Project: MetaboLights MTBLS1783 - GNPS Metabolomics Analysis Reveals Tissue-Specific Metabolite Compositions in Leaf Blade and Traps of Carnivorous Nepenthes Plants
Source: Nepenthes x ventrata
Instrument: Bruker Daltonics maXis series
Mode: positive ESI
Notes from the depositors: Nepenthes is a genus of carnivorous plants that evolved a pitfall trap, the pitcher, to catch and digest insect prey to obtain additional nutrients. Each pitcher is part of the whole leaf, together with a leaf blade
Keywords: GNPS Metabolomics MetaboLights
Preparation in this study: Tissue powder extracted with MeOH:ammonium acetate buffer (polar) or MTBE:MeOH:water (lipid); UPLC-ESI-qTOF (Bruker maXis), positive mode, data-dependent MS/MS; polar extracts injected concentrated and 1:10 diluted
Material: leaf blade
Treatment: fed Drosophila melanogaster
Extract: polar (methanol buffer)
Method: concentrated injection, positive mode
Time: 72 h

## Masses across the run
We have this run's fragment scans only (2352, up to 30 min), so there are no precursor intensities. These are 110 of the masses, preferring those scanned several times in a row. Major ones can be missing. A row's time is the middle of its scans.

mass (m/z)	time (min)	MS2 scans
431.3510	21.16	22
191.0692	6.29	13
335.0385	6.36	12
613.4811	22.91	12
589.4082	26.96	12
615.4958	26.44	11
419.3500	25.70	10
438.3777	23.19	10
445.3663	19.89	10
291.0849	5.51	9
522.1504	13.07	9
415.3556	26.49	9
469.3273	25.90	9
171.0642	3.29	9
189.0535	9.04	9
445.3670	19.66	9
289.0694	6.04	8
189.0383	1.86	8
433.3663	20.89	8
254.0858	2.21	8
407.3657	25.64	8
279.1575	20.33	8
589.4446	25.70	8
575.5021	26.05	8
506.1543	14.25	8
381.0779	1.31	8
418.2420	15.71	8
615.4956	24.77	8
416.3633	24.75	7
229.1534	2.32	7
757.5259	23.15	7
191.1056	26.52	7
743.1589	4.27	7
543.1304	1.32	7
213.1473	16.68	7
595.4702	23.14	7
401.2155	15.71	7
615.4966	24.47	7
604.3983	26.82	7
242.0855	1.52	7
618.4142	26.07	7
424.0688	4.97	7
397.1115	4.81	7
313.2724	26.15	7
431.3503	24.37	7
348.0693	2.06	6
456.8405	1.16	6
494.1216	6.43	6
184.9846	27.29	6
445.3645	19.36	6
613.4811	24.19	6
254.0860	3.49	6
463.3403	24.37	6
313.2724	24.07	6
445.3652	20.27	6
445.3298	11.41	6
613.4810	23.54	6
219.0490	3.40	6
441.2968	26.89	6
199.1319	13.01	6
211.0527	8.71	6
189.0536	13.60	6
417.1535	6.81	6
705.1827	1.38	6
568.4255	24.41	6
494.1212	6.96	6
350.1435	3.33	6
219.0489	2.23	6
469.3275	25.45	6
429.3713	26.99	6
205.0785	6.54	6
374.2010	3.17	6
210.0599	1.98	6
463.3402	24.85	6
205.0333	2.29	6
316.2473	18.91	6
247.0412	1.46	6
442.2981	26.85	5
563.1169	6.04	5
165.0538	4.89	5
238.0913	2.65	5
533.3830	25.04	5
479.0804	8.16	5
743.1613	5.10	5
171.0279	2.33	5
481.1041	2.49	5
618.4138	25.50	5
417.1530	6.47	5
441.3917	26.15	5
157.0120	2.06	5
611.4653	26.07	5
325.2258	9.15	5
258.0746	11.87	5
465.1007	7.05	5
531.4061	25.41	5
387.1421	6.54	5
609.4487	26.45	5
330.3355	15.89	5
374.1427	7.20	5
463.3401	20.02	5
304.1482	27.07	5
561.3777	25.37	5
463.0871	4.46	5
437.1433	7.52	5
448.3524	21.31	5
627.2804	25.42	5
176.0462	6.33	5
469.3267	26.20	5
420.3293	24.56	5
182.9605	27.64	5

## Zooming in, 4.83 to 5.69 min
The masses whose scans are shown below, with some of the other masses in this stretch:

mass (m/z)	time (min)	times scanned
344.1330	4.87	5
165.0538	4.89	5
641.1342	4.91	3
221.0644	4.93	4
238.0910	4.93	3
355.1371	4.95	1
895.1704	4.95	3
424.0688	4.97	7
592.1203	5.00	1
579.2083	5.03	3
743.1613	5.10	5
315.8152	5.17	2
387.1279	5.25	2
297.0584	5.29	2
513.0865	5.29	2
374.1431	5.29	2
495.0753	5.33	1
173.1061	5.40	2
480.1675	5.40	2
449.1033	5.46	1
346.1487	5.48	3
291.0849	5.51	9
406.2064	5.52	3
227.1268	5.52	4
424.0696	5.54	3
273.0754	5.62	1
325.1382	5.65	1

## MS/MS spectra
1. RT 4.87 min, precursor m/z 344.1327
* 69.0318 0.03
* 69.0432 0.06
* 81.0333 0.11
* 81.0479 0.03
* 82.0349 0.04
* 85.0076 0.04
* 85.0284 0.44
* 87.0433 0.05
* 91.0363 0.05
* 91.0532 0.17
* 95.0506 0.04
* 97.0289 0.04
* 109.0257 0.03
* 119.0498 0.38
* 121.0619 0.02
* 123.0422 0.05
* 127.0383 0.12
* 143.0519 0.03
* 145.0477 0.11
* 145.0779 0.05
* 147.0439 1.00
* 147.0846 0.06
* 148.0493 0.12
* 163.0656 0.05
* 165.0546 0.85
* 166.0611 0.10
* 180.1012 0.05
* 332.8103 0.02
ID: Ion C15H22NO8+, likely [M+NH4]+ of C15H18O8; structure open. This scan alone may not settle the call. Confidence 0.92.
Peak formulas, by exact mass: 81.0333 = C5H5O+ | 85.0284 = C4H5O2+ | 87.0433 = C4H7O2+ | 91.0532 = C7H7+ | 97.0289 = C5H5O2+ | 119.0498 = C8H7O+ | 127.0383 = C6H7O3+ | 147.0439 = C9H7O2+ | 165.0546 = C9H9O3+ | 180.1012 = C10H14NO2+
Possible structures for C15H18O8 [M+NH4]+ (probability): Coumaroyl Hexoside, O=C(C=Cc1ccc(O)cc1)OC1OC(CO)C(O)C(O)C1O, p=0.04 | O=C(O)C=Cc1ccccc1OC1OC(CO)C(O)C(O)C1O, p=0.04 | O=C(C=Cc1ccccc1O)OC1OC(CO)C(O)C(O)C1O, p=0.04 | not listed, p=0.88

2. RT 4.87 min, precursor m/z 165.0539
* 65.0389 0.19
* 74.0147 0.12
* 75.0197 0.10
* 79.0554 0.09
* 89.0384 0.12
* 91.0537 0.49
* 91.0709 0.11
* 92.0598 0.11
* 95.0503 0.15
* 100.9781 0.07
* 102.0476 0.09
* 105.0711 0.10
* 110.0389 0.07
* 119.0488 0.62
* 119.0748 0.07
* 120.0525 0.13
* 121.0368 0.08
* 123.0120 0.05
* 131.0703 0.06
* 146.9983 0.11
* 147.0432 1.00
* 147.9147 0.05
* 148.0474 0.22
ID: Ion formula C9H9O3+; adduct and structure open. Confidence 0.98. Likely class: Cinnamic acids and derivatives. This scan alone may not settle the call.
Peak formulas, by exact mass: 65.0389 = C5H5+ | 89.0384 = C7H5+ loss of C2H4O3 | 91.0537 = C7H7+ loss of C2H2O3 | 119.0488 = C8H7O+ loss of CH2O2 | 147.0432 = C9H7O2+ loss of H2O

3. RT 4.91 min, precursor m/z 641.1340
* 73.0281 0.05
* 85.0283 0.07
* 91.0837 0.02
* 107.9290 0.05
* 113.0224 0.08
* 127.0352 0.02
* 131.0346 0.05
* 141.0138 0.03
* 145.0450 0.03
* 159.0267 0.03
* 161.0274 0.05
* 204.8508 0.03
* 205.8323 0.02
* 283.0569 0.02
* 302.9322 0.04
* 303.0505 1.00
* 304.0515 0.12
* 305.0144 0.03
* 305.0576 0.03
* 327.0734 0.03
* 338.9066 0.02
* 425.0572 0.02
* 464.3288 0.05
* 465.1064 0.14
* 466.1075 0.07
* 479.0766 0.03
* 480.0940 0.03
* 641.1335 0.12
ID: [M+H]+ of C27H28O18; a weak lead is Nelumboside, O=C(O)C1OC(Oc2c(-c3ccc(O)c(O)c3)oc3cc(O)cc(O)c3c2=O)C(O)C(O)C1OC1OC(CO)C(O)C(O)C1O or something close to it. Confidence 0.52. Likely class: Flavonoids.
Peak formulas, by exact mass: 73.0281 = C3H5O2+ | 85.0283 = C4H5O2+ | 113.0224 = C5H5O3+ | 131.0346 = C5H7O4+ | 303.0505 = C15H11O7+ | 641.1335 = C27H29O18+ precursor

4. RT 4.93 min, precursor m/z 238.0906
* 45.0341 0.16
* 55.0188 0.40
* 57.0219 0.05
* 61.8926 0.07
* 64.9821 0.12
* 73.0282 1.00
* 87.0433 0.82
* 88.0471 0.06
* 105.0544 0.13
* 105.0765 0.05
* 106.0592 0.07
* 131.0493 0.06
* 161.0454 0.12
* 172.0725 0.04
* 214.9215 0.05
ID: Best ion formula, uncertain: C8H16NO7+. This scan alone may not settle the call. Confidence 0.77.
Peak formulas, by exact mass: 45.0341 = C2H5O+ | 73.0282 = C3H5O2+ | 87.0433 = C4H7O2+ | 105.0544 = C4H9O3+

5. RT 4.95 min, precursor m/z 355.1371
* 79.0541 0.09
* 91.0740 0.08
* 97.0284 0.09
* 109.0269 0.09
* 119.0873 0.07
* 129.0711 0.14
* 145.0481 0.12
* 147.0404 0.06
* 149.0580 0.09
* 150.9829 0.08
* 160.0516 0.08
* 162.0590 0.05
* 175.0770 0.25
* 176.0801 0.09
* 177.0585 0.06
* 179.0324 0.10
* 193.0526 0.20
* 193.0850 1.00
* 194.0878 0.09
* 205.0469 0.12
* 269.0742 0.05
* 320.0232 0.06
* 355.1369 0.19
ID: Best ion formula, uncertain: C17H23O8+. Confidence 0.79.
Peak formulas, by exact mass: 79.0541 = C6H7+ | 97.0284 = C5H5O2+ | 193.0850 = C11H13O3+ | 355.1369 = C17H23O8+ precursor
Possible structures (probability): COc1cc(C=CC(=O)CC2OC(CO)C(O)C(O)C2O)ccc1O as [M+H]+, p=0.13 | Syringin, COc1cc(C=CCO)cc(OC)c1OC1OC(CO)C(O)C(O)C1O as [M+H-H2O]+, p=0.04 | not listed, p=0.83

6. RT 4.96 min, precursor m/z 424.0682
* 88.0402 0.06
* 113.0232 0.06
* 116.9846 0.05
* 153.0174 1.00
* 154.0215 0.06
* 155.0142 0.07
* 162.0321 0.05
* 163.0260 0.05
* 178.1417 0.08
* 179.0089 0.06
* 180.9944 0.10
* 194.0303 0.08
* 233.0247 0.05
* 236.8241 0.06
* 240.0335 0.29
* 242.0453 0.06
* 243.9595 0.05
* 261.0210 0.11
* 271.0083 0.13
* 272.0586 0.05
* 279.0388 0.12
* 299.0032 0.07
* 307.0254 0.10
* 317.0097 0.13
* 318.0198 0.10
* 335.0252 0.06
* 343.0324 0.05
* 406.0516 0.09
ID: Ion formula C18H18NO9S+; adduct and structure open. Confidence 0.97.
Peak formulas, by exact mass: 113.0232 = C5H5O3+ | 153.0174 = C7H5O4+ | 180.9944 = C8H5O3S+ | 261.0210 = C13H9O4S+ | 271.0083 = C10H7O9+ | 272.0586 = C11H14NO5S+ | 307.0254 = C14H11O6S+ | 317.0097 = C15H9O6S+

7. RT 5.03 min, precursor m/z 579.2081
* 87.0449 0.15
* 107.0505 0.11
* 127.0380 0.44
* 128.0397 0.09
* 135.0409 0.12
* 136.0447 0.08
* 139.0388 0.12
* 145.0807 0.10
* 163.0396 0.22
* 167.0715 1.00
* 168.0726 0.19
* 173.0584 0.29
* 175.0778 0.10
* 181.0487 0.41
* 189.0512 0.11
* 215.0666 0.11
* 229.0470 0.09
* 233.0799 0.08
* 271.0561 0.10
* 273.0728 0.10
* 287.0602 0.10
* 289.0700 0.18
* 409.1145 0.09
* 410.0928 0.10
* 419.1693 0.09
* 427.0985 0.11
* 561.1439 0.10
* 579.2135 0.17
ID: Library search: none. No confident formula. By mass alone: 139.0388 C7H7O3+.

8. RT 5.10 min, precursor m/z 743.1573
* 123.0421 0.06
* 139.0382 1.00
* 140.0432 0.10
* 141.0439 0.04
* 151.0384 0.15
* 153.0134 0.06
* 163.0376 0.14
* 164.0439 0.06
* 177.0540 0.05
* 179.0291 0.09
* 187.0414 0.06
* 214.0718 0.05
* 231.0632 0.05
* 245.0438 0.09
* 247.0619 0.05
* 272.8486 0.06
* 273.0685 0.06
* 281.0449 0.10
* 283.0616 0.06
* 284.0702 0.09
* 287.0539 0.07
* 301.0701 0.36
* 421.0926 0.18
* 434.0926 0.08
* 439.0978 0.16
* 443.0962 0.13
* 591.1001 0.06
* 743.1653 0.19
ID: Best ion formula, uncertain: C35H35O16S+. This scan alone may not settle the call. Confidence 0.78.
Peak formulas, by exact mass: 139.0382 = C7H7O3+ | 151.0384 = C8H7O3+ | 177.0540 = C10H9O3+ | 187.0414 = C8H11O3S+ | 245.0438 = C13H9O5+ | 281.0449 = C16H9O5+ | 287.0539 = C15H11O6+ | 301.0701 = C16H13O6+ | 421.0926 = C23H17O8+ | 439.0978 = C27H19O4S+ | 443.0962 = C22H19O10+ | 591.1001 = C23H27O16S+ | 743.1653 = C35H35O16S+ precursor

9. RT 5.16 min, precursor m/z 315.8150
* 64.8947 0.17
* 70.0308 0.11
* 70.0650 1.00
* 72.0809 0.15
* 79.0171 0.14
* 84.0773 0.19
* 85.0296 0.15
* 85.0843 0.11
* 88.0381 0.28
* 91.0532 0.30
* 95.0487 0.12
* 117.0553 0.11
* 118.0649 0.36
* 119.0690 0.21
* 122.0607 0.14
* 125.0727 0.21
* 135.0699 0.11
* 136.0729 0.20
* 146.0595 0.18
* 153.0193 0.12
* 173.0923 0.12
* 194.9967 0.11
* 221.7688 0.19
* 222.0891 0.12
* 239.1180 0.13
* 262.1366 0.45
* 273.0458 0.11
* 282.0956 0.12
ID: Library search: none. No confident formula. By mass alone: 95.0487 C6H7O+, 79.0171 C5H3O+, 72.0809 C4H10N+, 70.0650 C4H8N+. Often a marker: 70.0650 (proline immonium); isomers are possible.

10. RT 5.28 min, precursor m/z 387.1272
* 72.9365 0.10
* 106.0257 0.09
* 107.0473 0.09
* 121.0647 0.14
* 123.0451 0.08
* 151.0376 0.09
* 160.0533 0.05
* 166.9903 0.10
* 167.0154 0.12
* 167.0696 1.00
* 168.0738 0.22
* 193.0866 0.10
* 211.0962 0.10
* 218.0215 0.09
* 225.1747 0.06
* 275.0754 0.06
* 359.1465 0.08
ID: Best ion formula, uncertain: C17H23O10+. This scan alone may not settle the call. Confidence 0.77.
Peak formulas, by exact mass: 121.0647 = C8H9O+ | 167.0696 = C9H11O3+ | 211.0962 = C11H15O4+ | 275.0754 = C11H15O8+

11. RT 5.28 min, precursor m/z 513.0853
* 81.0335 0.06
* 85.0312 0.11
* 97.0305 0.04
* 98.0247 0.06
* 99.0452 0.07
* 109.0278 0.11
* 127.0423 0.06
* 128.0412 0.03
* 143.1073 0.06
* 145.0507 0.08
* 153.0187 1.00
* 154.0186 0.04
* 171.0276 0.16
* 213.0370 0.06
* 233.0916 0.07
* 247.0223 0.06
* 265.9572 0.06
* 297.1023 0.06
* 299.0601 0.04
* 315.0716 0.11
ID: Best ion formula, uncertain: C21H21O15+. This scan alone may not settle the call. Confidence 0.80.
Peak formulas, by exact mass: 81.0335 = C5H5O+ | 109.0278 = C6H5O2+ | 153.0187 = C7H5O4+ | 171.0276 = C7H7O5+ | 247.0223 = C12H7O6+ | 299.0601 = C9H15O11+ | 315.0716 = C13H15O9+

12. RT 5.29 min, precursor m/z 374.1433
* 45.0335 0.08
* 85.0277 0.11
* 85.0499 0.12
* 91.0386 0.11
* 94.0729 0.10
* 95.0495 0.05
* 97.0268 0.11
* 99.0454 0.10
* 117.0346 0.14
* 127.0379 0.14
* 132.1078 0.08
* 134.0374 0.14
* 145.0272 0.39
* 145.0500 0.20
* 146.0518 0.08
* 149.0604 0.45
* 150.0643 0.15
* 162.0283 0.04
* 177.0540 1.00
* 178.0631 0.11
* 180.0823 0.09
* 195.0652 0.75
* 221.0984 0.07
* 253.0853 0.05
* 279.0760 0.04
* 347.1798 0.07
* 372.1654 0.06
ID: Ion C16H24NO9+, likely [M+NH4]+ of C16H20O9; structure open. This scan alone may not settle the call. Confidence 0.78.
Peak formulas, by exact mass: 45.0335 = C2H5O+ | 85.0277 = C4H5O2+ | 91.0386 = C3H7O3+ | 95.0495 = C6H7O+ | 127.0379 = C6H7O3+ | 145.0272 = C9H5O2+ | 145.0500 = C6H9O4+ | 149.0604 = C9H9O2+ | 177.0540 = C10H9O3+ | 178.0631 = C10H10O3+• | 195.0652 = C10H11O4+
Possible structures for C16H20O9 [M+NH4]+ (probability): Feruloyl Hexoside, COc1cc(C=CC(=O)OC2OC(CO)C(O)C(O)C2O)ccc1O, p=0.12 | not listed, p=0.88

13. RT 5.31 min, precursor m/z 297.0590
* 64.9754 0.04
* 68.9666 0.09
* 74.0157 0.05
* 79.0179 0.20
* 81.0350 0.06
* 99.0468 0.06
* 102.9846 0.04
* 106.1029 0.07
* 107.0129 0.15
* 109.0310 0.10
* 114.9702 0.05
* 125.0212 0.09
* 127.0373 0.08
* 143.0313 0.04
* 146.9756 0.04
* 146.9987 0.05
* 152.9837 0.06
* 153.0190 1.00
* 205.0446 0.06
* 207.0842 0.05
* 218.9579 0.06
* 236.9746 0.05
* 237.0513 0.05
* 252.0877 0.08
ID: Best ion formula, uncertain: C13H13O8+.

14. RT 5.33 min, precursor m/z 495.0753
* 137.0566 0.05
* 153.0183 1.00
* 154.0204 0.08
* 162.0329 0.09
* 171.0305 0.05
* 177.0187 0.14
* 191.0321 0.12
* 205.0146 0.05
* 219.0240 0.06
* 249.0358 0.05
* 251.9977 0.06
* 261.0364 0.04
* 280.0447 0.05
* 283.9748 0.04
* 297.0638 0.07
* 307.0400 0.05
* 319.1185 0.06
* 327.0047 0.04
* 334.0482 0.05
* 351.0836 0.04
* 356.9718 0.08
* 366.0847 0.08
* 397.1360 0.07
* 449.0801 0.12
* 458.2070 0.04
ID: Ion formula C21H19O14+; adduct and structure open. Confidence 0.92.
Peak formulas, by exact mass: 153.0183 = C7H5O4+ | 177.0187 = C9H5O4+

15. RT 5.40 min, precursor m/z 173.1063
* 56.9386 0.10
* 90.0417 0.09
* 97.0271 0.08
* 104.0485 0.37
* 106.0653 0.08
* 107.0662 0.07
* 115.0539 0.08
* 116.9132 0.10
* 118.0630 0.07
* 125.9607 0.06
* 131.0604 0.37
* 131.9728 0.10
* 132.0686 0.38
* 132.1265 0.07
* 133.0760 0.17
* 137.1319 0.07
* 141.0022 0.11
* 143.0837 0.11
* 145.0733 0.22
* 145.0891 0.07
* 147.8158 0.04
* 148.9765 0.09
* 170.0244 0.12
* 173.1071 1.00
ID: Ion formula C11H13N2+; adduct and structure open. Confidence 0.99.
Peak formulas, by exact mass: 104.0485 = C7H6N+ loss of C4H7N | 106.0653 = C7H8N+ loss of C4H5N | 115.0539 = C9H7+ loss of C2H6N2 | 131.0604 = C8H7N2+ loss of C3H6 | 132.0686 = C8H8N2+• | 133.0760 = C8H9N2+ loss of C3H4 | 145.0891 = C10H11N+• | 173.1071 = C11H13N2+ precursor

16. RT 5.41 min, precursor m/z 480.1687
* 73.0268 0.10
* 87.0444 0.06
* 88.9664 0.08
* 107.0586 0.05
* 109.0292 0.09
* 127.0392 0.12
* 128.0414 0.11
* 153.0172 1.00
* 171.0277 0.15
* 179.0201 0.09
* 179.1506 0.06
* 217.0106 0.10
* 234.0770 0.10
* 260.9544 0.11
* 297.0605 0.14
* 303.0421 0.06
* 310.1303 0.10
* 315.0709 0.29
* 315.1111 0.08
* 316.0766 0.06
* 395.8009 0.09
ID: Tentatively SANT-2, CCOc1cc(C(=O)Nc2ccc(Cl)c(-c3nc4ccccc4[nH]3)c2)cc(OCC)c1OCC (C26H26ClN3O4, [M+H]+). This scan alone may not settle the call. Confidence 0.61.
Peak formulas, by exact mass: 87.0444 = C4H7O2+ | 127.0392 = C6H7O3+ | 153.0172 = C7H5O4+ | 171.0277 = C5H5N3O4+• | 303.0421 = C16H12ClO4+ | 310.1303 = C15H21ClN3O2+
Possible structures for C26H26ClN3O4 [M+H]+ (probability): SANT-2, CCOc1cc(C(=O)Nc2ccc(Cl)c(-c3nc4ccccc4[nH]3)c2)cc(OCC)c1OCC, p=0.61 | not listed, p=0.39

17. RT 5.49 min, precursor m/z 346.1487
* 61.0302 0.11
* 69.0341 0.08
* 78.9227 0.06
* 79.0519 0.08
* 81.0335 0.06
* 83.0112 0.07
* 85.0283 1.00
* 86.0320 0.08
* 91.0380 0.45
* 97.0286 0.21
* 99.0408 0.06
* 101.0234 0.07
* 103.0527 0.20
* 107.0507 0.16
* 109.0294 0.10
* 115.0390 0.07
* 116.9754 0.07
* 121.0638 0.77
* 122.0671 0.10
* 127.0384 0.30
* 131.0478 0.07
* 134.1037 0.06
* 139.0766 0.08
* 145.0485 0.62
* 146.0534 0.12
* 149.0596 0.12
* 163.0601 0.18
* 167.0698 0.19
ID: Ion C15H24NO8+, likely [M+NH4]+ of C15H20O8; structure open. Confidence 0.97.
Peak formulas, by exact mass: 69.0341 = C4H5O+ | 81.0335 = C5H5O+ | 85.0283 = C4H5O2+ | 91.0380 = C3H7O3+ | 97.0286 = C5H5O2+ | 101.0234 = C4H5O3+ | 115.0390 = C5H7O3+ | 121.0638 = C8H9O+ | 127.0384 = C6H7O3+ | 145.0485 = C6H9O4+ | 149.0596 = C9H9O2+ | 163.0601 = C6H11O5+ | 167.0698 = C9H11O3+
Possible structures for C15H20O8 [M+NH4]+ (probability): 3-phenyllactyl-glucose, O=C(OC1OC(CO)C(O)C(O)C1O)C(O)Cc1ccccc1, p=0.14 | O=C(O)C(Cc1ccccc1)OC1OC(CO)C(O)C(O)C1O (in silico), p=0.06 | O=C(O)C(COC1OC(CO)C(O)C(O)C1O)c1ccccc1, p=0.03 | not listed, p=0.77

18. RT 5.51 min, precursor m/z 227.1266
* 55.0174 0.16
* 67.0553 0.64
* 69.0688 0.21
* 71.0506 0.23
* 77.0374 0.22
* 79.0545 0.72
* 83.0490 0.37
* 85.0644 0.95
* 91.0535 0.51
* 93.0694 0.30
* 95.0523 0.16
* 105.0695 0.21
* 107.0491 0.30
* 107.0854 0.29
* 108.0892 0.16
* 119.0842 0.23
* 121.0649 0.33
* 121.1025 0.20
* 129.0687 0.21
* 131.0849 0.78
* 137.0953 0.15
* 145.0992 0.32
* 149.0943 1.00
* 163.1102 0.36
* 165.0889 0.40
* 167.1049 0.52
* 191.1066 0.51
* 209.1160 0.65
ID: Ion formula C12H19O4+; adduct and structure open. Confidence 1.00.
Peak formulas, by exact mass: 55.0174 = C3H3O+ | 69.0688 = C5H9+ | 79.0545 = C6H7+ | 83.0490 = C5H7O+ | 85.0644 = C5H9O+ | 91.0535 = C7H7+ | 93.0694 = C7H9+ | 105.0695 = C8H9+ | 107.0491 = C7H7O+ | 107.0854 = C8H11+ | 121.0649 = C8H9O+ | 129.0687 = C10H9+ | 131.0849 = C10H11+ | 137.0953 = C9H13O+ loss of C3H6O3 | 191.1066 = C12H15O2+ loss of 2 H2O | 209.1160 = C12H17O3+ loss of H2O

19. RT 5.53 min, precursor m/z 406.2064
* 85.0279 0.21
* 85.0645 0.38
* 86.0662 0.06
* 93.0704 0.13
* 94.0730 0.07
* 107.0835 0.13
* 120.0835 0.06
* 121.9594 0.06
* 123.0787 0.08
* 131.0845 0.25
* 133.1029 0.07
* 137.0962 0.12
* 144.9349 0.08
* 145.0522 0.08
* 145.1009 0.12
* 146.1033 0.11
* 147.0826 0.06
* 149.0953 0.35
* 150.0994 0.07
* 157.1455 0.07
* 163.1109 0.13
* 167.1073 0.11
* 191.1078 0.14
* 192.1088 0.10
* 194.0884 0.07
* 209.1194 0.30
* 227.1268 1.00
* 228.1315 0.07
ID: Ion formula C18H32NO9+; adduct and structure open. Confidence 1.00.
Peak formulas, by exact mass: 85.0279 = C4H5O2+ | 85.0645 = C5H9O+ | 93.0704 = C7H9+ | 131.0845 = C10H11+ | 137.0962 = C9H13O+ | 145.1009 = C11H13+ | 149.0953 = C10H13O+ | 163.1109 = C11H15O+ | 167.1073 = C10H15O2+ | 209.1194 = C15H15N+• | 227.1268 = C12H19O4+

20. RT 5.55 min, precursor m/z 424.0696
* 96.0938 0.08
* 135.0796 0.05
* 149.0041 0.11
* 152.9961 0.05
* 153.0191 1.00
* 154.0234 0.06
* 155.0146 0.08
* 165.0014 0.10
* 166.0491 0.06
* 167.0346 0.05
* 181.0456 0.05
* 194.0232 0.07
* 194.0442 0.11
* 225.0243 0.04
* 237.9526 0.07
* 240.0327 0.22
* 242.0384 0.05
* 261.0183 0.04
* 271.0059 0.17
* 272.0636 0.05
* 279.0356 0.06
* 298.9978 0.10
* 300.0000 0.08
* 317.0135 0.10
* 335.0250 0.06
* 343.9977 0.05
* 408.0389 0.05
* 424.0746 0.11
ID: Best ion formula, uncertain: C20H20Cl2NO5+. This scan alone may not settle the call. Confidence 0.76.
Peak formulas, by exact mass: 135.0796 = C9H11O+ | 166.0491 = C8H8NO3+ | 194.0442 = C9H8NO4+ | 240.0327 = C12H12Cl2N+ | 317.0135 = C17H11Cl2O2+ | 408.0389 = C19H16Cl2NO5+ loss of CH4 | 424.0746 = C20H20Cl2NO5+ precursor

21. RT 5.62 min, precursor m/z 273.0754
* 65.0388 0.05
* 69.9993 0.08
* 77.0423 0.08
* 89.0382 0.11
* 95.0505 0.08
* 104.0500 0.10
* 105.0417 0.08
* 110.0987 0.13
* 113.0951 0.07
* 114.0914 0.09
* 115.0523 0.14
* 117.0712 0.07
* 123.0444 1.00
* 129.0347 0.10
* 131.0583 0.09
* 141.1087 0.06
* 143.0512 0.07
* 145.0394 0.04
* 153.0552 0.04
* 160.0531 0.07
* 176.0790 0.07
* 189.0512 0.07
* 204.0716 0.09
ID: Ion formula C15H13O5+; adduct and structure open. This scan alone may not settle the call. Confidence 0.95.
Peak formulas, by exact mass: 65.0388 = C5H5+ | 89.0382 = C7H5+ | 123.0444 = C7H7O2+ | 153.0552 = C8H9O3+

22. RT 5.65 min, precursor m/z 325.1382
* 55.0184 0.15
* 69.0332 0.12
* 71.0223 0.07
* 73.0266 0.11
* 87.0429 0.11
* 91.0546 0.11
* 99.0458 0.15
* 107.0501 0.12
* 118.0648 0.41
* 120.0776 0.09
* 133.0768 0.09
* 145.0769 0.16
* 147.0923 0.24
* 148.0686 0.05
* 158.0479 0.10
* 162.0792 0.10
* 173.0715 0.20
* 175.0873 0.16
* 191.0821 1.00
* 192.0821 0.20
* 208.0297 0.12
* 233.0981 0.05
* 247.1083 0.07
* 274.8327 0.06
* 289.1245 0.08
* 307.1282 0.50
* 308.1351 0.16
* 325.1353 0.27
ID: Ion C15H21N2O6+, likely [M+H]+ of C15H20N2O6; structure open. Confidence 0.83.
Peak formulas, by exact mass: 55.0184 = C3H3O+ | 69.0332 = C4H5O+ | 87.0429 = C4H7O2+ | 91.0546 = C7H7+ | 118.0648 = C8H8N+ | 133.0768 = C8H9N2+ | 147.0923 = C9H11N2+ | 158.0479 = C9H6N2O+• | 162.0792 = C9H10N2O+• | 173.0715 = C10H9N2O+ | 191.0821 = C10H11N2O2+ | 307.1282 = C15H19N2O5+ loss of H2O | 308.1351 = C15H20N2O5+• | 325.1353 = C15H21N2O6+ precursor
Possible structures for C15H20N2O6 [M+H]+ (probability): Quinoxalinedione + 2Methyl +, Cc1cc2[nH]c(=O)c(=O)n(CC(O)C(O)C(O)CO)c2cc1C, p=0.43 | Cc1cc2[nH]c(=O)c(=O)n(C(O)C(O)C(O)CCO)c2cc1C (in silico), p=0.08 | not listed, p=0.49

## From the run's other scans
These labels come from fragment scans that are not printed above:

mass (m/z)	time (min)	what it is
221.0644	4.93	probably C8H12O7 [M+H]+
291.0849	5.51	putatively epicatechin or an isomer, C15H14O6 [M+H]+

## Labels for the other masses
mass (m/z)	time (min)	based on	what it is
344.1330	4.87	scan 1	probably C15H18O8 [M+NH4]+
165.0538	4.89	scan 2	probably C9H9O3+
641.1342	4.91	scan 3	tentatively Nelumboside or an isomer, C27H28O18 [M+H]+
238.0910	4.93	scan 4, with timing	probably [M+NH4]+ of the molecule that gives 221.0644 (C8H12O7)
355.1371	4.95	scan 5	tentatively C17H23O8+
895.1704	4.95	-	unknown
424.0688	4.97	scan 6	C18H18NO9S+
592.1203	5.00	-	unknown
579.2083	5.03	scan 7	unknown
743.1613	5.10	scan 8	tentatively C35H35O16S+
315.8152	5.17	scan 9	unknown
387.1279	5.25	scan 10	tentatively C17H23O10+
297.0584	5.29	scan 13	tentatively C13H13O8+
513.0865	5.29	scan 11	tentatively C21H21O15+
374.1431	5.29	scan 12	probably C16H20O9 [M+NH4]+
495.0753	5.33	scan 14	C21H19O14+
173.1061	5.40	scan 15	C11H13N2+
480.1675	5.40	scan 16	tentatively SANT-2, C26H26ClN3O4 [M+H]+
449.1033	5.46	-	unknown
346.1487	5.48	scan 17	probably C15H20O8 [M+NH4]+
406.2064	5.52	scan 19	C18H32NO9+
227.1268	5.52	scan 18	C12H19O4+
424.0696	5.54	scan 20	tentatively C20H20Cl2NO5+
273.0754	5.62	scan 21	probably C15H13O5+
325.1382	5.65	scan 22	probably C15H20N2O6 [M+H]+

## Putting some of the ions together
- At 4.93 min, 2 masses probably come from one molecule, C8H12O7: 221.0644 [M+H]+ and 238.0910 [M+NH4]+.